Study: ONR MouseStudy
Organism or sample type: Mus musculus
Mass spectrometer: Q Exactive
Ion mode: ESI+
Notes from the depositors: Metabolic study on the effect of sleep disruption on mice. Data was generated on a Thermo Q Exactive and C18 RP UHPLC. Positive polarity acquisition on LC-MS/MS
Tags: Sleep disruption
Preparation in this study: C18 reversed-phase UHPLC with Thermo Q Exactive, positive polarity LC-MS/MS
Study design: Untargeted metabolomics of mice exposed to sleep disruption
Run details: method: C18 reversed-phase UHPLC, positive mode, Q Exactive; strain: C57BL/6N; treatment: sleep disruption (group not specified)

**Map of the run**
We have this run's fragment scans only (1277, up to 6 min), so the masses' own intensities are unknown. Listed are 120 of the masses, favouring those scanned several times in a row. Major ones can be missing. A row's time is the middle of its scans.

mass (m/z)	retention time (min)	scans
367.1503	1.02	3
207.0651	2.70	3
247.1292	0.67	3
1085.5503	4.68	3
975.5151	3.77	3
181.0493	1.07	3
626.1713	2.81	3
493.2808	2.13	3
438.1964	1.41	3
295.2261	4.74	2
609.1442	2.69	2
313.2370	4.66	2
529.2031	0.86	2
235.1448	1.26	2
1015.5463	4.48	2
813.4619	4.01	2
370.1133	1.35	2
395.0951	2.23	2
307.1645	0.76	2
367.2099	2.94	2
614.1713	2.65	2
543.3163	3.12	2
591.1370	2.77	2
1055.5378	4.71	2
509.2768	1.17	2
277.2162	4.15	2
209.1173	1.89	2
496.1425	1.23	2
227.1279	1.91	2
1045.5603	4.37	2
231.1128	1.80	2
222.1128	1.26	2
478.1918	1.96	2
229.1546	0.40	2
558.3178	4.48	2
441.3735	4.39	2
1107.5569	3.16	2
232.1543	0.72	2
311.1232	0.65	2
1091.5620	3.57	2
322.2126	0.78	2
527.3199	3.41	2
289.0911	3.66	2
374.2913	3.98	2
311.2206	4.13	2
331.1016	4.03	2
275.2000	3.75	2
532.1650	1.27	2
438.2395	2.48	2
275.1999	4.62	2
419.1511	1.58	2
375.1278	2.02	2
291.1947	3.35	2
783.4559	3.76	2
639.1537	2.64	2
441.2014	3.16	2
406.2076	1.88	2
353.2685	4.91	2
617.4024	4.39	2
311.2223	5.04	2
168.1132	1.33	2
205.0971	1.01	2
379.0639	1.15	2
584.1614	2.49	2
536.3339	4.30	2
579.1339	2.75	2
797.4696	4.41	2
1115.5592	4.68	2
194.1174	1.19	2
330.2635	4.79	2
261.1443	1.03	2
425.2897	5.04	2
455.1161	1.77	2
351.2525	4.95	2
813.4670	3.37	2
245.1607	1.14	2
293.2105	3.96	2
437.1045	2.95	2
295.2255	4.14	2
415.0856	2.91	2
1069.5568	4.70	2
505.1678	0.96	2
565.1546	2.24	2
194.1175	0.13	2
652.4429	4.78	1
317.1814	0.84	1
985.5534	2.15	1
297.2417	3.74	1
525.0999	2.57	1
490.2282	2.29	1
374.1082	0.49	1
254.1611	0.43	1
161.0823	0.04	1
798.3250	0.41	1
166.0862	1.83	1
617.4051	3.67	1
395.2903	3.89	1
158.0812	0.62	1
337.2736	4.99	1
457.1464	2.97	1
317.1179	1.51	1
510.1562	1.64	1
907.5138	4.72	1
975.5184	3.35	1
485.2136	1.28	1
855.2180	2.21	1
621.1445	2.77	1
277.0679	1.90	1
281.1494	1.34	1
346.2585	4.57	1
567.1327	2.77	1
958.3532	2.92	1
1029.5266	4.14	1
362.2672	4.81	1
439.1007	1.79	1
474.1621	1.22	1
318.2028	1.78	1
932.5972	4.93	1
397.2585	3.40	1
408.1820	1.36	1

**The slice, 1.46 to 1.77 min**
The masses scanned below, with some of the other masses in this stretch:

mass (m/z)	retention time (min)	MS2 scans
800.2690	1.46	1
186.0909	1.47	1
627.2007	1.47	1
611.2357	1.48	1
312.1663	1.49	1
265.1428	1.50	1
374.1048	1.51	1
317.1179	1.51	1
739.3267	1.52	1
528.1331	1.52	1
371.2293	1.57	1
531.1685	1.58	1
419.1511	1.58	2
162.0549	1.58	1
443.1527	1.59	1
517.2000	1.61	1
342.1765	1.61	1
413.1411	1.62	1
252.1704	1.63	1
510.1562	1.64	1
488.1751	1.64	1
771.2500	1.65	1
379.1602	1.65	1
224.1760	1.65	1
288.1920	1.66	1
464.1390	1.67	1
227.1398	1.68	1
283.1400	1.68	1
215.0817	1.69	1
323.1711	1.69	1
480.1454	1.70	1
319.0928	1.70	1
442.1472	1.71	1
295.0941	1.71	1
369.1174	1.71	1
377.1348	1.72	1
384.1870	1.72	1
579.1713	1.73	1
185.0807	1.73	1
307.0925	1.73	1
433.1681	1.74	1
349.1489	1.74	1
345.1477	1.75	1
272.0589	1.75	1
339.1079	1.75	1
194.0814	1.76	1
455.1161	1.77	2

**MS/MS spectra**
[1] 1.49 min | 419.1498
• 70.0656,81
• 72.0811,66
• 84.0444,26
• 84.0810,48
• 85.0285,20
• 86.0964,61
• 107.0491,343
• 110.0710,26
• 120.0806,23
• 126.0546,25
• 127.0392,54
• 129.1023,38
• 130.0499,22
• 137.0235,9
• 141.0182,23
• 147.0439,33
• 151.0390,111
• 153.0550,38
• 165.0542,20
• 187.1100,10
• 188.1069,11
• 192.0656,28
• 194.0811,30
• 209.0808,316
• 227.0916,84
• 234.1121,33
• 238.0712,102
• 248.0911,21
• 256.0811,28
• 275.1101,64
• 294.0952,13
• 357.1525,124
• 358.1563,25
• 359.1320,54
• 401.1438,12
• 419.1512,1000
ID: Low-mass fragments fit 127.0392 C6H7O3+, 86.0964 C5H12N+, 84.0810 C5H10N+, 72.0811 C4H10N+, 70.0656 C4H8N+. No formula scored well. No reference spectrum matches.

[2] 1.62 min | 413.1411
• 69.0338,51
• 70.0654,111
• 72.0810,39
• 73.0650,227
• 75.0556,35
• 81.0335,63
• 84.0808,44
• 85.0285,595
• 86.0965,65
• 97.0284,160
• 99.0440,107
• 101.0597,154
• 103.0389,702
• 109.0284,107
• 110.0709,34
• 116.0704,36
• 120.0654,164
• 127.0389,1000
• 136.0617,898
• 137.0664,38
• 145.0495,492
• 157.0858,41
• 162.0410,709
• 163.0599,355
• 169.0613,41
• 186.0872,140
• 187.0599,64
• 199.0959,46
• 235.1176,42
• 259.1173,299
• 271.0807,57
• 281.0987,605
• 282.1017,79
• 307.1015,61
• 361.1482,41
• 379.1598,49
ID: Losses from the precursor: C5H8O4 to 281.0987. Peaks explained: 162.0410 C6H4N5O+, 145.0495 C6H9O4+, 136.0617 C5H6N5+, 127.0389 C6H7O3+, 103.0389 C4H7O3+, 85.0285 C4H5O2+. Tentatively N6-Threonylcarbamoyladenosine, CC(O)C(NC(=O)Nc1ncnc2c1ncn2C1OC(CO)C(O)C1O)C(=O)O (C15H20N6O8, [M+H]+). Likely class: Purine nucleosides.
Chance of each structure for C15H20N6O8 [M+H]+: N6-Threonylcarbamoyladenosine, CC(O)C(NC(=O)Nc1ncnc2c1ncn2C1OC(CO)C(O)C1O)C(=O)O: 65%; CC(O)C(NC(=O)Nc1ncnc2nc[nH]c12)C(=O)OC1OC(CO)C(O)C1O: 4%; none of these: 31%

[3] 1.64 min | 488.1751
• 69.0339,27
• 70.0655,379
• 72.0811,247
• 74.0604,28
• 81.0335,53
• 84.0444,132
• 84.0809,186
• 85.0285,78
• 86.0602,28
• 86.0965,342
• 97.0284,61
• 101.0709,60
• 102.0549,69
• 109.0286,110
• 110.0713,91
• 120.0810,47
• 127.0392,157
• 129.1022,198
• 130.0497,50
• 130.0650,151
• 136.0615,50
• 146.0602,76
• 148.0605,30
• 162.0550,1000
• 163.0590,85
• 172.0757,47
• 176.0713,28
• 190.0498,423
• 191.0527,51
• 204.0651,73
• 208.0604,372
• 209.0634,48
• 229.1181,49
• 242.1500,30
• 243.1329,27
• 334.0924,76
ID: Low-mass fragments fit 127.0392 C6H7O3+, 86.0965 C5H12N+, 84.0809 C5H10N+, 72.0811 C4H10N+, 70.0655 C4H8N+. No formula scored well. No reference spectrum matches.

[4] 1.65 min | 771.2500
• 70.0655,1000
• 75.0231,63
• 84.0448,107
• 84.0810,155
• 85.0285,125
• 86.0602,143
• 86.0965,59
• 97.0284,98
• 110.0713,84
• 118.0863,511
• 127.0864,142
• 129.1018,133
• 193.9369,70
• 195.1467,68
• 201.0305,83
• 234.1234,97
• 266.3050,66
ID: Low-mass fragments fit 118.0863 C5H12NO2+, 86.0602 C4H8NO+, 85.0285 C4H5O2+, 84.0810 C5H10N+, 70.0655 C4H8N+. No formula scored well. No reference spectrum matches.

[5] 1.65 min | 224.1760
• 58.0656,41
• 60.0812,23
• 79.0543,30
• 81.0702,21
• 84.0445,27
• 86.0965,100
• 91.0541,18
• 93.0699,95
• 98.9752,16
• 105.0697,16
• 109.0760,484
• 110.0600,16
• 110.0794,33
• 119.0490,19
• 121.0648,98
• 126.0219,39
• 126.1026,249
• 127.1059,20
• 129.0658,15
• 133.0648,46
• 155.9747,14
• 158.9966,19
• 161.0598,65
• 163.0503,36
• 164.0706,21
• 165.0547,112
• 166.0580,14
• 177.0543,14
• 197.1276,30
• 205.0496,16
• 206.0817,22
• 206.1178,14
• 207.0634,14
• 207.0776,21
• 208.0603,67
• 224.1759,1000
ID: Ion formula probably C12H22N3O+. This spectrum alone may not be enough to confirm it.

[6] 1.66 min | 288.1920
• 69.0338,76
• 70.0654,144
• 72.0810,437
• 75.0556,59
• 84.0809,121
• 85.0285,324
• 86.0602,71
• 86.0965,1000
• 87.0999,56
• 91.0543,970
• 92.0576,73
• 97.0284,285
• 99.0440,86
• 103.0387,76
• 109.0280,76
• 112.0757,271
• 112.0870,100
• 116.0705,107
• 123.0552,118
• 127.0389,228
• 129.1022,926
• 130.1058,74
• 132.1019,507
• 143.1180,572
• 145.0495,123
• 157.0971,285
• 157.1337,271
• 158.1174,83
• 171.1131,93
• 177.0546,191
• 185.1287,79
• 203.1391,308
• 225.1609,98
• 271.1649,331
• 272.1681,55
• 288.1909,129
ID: Peaks explained: 143.1180 C7H15N2O+, 132.1019 C6H14NO2+, 129.1022 C6H13N2O+, 91.0543 C7H7+, 86.0965 C5H12N+, 72.0810 C4H10N+. Ion C13H26N3O4+; neutral C13H25N3O4, RDBE 3; structure open.

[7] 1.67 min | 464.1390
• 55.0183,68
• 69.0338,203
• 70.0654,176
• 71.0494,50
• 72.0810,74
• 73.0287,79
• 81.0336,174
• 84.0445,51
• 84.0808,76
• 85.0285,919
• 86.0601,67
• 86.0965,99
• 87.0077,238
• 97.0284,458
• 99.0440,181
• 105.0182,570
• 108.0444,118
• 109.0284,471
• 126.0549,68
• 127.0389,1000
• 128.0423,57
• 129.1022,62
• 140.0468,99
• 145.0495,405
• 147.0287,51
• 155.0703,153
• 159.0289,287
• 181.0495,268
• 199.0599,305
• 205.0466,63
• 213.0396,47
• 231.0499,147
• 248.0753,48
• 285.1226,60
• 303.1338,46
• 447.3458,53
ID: Peaks explained: 127.0389 C6H7O3+, 105.0182 C3H5O4+, 85.0285 C4H5O2+. C18H26NO13+; most likely C18H22O13 as [M+NH4]+. No structure assigned. Likely class: Tannins.
Chance of each structure for C18H22O13 [M+NH4]+: COc1cc(C(=O)O)cc(OC)c1OC1OC(COC(=O)CC(=O)O)C(O)C(O)C1O (in silico): 22%; none of these: 78%

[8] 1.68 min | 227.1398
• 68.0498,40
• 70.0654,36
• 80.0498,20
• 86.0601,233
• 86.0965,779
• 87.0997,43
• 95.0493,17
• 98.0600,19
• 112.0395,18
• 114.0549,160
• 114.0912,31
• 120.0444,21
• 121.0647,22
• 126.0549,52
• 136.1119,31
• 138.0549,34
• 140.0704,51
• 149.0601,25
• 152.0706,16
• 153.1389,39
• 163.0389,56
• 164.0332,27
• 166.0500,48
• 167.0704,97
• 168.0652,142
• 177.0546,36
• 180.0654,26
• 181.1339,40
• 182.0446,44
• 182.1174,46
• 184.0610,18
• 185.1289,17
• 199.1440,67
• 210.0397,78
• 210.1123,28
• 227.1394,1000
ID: Fragments: 199.1440 C10H19N2O2+, 168.0652 C8H10NO3+, 167.0704 C9H11O3+, 114.0549 C5H8NO2+, 86.0965 C5H12N+, 86.0601 C4H8NO+. C11H19N2O3+; most likely C11H18N2O3 as [M+H]+. No structure assigned. Likely class: Carboxylic acids and derivatives.

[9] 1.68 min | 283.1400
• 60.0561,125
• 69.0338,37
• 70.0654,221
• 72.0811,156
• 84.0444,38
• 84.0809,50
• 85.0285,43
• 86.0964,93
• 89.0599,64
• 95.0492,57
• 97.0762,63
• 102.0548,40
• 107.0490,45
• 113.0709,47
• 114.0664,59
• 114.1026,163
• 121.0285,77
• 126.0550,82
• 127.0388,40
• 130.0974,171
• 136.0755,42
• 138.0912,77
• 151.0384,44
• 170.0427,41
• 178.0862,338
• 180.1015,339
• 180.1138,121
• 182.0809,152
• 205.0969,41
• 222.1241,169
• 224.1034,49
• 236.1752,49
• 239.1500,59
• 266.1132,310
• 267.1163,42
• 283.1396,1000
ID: Peaks explained: 180.1015 C10H14NO2+, 178.0862 C10H12NO2+. Ion formula probably C12H19N4O4+. Likely class: Carboxylic acids and derivatives.

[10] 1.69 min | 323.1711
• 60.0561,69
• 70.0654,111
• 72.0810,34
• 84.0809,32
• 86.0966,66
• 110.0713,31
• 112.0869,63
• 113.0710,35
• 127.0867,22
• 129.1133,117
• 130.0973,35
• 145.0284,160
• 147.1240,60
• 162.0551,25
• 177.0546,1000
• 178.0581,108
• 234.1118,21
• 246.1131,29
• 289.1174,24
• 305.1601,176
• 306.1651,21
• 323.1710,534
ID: Fragments: 305.1601 C15H21N4O3+, 177.0546 C10H9O3+, 145.0284 C9H5O2+, 129.1133 C5H13N4+, 86.0966 C5H12N+, 70.0654 C4H8N+. C15H23N4O4+; most likely C15H22N4O4 as [M+H]+. No structure assigned. Likely class: Cinnamic acids and derivatives.

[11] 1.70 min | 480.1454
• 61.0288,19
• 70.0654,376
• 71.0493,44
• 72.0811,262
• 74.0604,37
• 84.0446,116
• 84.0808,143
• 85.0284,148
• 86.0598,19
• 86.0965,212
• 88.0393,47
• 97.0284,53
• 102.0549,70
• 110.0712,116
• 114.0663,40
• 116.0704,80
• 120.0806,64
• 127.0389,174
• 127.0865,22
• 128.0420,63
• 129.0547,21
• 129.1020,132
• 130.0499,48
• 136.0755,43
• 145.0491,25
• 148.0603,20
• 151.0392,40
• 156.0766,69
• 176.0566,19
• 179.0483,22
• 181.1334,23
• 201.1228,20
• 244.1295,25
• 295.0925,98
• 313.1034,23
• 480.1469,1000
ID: Low-mass fragments fit 86.0965 C5H12N+, 85.0284 C4H5O2+, 84.0808 C5H10N+, 72.0811 C4H10N+, 70.0654 C4H8N+. Ranked ion formulas (unconfirmed): C17H26N3O13+ 0.22. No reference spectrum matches.

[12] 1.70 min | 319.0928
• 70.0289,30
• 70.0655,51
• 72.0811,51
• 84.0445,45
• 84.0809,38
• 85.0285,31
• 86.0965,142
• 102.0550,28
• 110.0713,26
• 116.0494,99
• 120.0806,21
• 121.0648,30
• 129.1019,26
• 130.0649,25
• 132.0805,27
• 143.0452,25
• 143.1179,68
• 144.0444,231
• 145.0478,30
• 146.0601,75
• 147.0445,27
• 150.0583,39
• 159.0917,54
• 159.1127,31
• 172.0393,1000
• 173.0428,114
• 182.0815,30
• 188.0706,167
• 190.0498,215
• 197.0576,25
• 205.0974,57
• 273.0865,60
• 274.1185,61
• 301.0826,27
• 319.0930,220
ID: C15H15N2O6+; most likely C15H14N2O6 as [M+H]+. No structure assigned. Likely class: Carboxylic acids and derivatives.
Chance of each structure for C15H14N2O6 [M+H]+: N#CC(=Cc1ccc(O)cc1)C(=O)NC(CCC(=O)O)C(=O)O (in silico): 22%; none of these: 78%

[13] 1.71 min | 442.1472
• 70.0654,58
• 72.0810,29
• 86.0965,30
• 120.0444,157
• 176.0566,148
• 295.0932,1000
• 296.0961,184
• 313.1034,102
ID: Assigned ions: 313.1034 C14H13N6O3+, 176.0566 C7H6N5O+, 120.0444 C7H6NO+. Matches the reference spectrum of folic acid. Formula C19H19N7O6, ion [M+H]+, structure Nc1nc(=O)c2nc(CNc3ccc(C(=O)NC(CCC(=O)O)C(=O)O)cc3)cnc2[nH]1. Compound class: Organic acids and derivatives > Carboxylic acids and derivatives.

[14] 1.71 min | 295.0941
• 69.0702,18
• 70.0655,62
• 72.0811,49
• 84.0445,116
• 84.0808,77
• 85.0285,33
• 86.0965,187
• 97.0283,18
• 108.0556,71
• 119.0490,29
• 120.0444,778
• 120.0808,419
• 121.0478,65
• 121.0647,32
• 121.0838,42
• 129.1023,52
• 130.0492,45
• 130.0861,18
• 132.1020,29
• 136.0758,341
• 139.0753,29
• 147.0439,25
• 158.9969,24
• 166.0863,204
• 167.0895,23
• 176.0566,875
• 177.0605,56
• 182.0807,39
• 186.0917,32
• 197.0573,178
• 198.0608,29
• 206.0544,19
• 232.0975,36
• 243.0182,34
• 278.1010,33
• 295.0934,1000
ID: Tentatively Pteroic acid, Nc1nc(O)c2nc(CNc3ccc(C(=O)O)cc3)cnc2n1 (C14H12N6O3, [M+H-H2O]+). This scan alone may not settle the call.
Chance of each structure for C14H12N6O3 [M+H-H2O]+: Pteroic acid, Nc1nc(O)c2nc(CNc3ccc(C(=O)O)cc3)cnc2n1: 54%; none of these: 46%

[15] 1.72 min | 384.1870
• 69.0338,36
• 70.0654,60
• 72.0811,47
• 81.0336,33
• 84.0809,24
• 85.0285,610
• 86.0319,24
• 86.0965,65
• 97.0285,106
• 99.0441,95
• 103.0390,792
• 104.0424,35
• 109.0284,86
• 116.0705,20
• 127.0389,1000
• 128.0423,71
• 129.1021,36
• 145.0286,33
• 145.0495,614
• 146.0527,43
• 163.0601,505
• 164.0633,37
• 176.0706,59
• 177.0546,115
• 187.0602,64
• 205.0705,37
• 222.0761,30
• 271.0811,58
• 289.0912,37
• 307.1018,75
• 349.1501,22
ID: C15H30NO10+; most likely C15H26O10 as [M+NH4]+. No structure assigned. Likely class: Saccharolipids.
Chance of each structure for C15H26O10 [M+NH4]+: CC(C)OC1OC(COC(=O)CC(C)(O)CC(=O)O)C(O)C(O)C1O: 22%; CC(C)OC1OC(CO)C(OC(=O)CC(C)(O)CC(=O)O)C(O)C1O: 13%; none of these: 65%

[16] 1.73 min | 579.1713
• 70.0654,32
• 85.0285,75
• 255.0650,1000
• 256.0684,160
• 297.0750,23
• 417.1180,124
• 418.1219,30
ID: Assigned ions: 255.0650 C15H11O4+, 85.0285 C4H5O2+. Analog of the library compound (COc1cc(O)c2c(=O)c(OC3OC(CO)C(O)C(O)C3OC3OC(CO)C(O)C(O)C3O)c(-c3ccc(O)cc3)oc2c1); mass difference -46.0055, -CH2O2. That gives C27H30O14 ([M+H]+). The formula is firmer than the structure.

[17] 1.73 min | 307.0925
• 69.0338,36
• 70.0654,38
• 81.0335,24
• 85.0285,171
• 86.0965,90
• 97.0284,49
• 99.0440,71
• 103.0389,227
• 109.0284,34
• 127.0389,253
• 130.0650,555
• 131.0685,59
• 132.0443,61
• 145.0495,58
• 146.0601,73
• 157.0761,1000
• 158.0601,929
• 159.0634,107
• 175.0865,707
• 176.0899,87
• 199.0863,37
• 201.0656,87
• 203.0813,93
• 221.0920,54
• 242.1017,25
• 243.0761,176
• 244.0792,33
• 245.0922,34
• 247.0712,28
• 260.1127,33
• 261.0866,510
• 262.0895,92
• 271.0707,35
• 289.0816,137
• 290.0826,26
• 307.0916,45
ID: Assigned product ions: 175.0865 C10H11N2O+, 158.0601 C10H8NO+, 157.0761 C10H9N2+, 130.0650 C9H8N+. C14H15N2O6+; most likely C14H14N2O6 as [M+H]+. No structure assigned.

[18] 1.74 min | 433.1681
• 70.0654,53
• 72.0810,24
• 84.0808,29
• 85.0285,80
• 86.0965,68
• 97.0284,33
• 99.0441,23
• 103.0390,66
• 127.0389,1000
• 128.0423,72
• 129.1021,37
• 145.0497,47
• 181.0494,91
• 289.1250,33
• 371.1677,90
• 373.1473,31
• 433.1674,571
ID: C17H30NaO11+; most likely C17H30O11 as [M+Na]+. No structure assigned. Likely class: Saccharolipids. Another ion of the same compound would help confirm this.

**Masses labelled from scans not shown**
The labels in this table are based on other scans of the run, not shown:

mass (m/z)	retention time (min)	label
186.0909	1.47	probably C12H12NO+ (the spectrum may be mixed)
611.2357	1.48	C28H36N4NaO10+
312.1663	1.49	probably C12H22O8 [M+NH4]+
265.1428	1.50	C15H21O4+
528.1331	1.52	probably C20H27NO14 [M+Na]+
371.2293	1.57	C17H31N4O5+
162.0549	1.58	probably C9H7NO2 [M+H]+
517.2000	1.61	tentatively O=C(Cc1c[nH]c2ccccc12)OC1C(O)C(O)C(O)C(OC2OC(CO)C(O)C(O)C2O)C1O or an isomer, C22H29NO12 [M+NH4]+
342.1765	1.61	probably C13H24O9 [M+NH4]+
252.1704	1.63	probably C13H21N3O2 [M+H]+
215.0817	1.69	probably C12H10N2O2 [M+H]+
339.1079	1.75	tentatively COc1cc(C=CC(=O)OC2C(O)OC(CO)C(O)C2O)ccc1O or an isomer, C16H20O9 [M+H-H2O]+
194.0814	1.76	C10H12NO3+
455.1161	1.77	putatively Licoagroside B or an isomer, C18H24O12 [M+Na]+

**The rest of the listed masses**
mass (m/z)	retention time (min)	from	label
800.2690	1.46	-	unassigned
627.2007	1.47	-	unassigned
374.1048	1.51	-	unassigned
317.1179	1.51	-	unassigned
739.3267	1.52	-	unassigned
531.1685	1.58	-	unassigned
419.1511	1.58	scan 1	unassigned
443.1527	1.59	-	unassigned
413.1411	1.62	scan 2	tentatively N6-Threonylcarbamoyladenosine, C15H20N6O8 [M+H]+
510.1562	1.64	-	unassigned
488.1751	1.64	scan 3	unassigned
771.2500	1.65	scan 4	unassigned
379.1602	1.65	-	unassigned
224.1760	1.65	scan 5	tentatively C12H22N3O+
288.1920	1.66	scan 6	C13H26N3O4+
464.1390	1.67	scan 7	probably C18H22O13 [M+NH4]+
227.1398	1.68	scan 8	probably C11H18N2O3 [M+H]+
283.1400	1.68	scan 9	tentatively C12H19N4O4+
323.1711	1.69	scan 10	probably C15H22N4O4 [M+H]+
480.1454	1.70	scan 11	unassigned
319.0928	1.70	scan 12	probably C15H14N2O6 [M+H]+
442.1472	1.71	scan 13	putatively folic acid, C19H19N7O6 [M+H]+
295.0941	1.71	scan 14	tentatively Pteroic acid, C14H12N6O3 [M+H-H2O]+
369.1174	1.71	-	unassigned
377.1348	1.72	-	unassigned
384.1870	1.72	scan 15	probably C15H26O10 [M+NH4]+
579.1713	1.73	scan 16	probably C27H30O14 [M+H]+
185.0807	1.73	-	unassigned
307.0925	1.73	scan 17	probably C14H14N2O6 [M+H]+
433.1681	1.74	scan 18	probably C17H30O11 [M+Na]+
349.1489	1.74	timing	probably [M+H-H2O]+ of the molecule that gives 384.1870 (C15H26O10)
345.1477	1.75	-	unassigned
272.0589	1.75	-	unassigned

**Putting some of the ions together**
- At 1.72 min, 2 masses probably come from one molecule, C15H26O10: 384.1870 [M+NH4]+ and 349.1489 [M+H-H2O]+.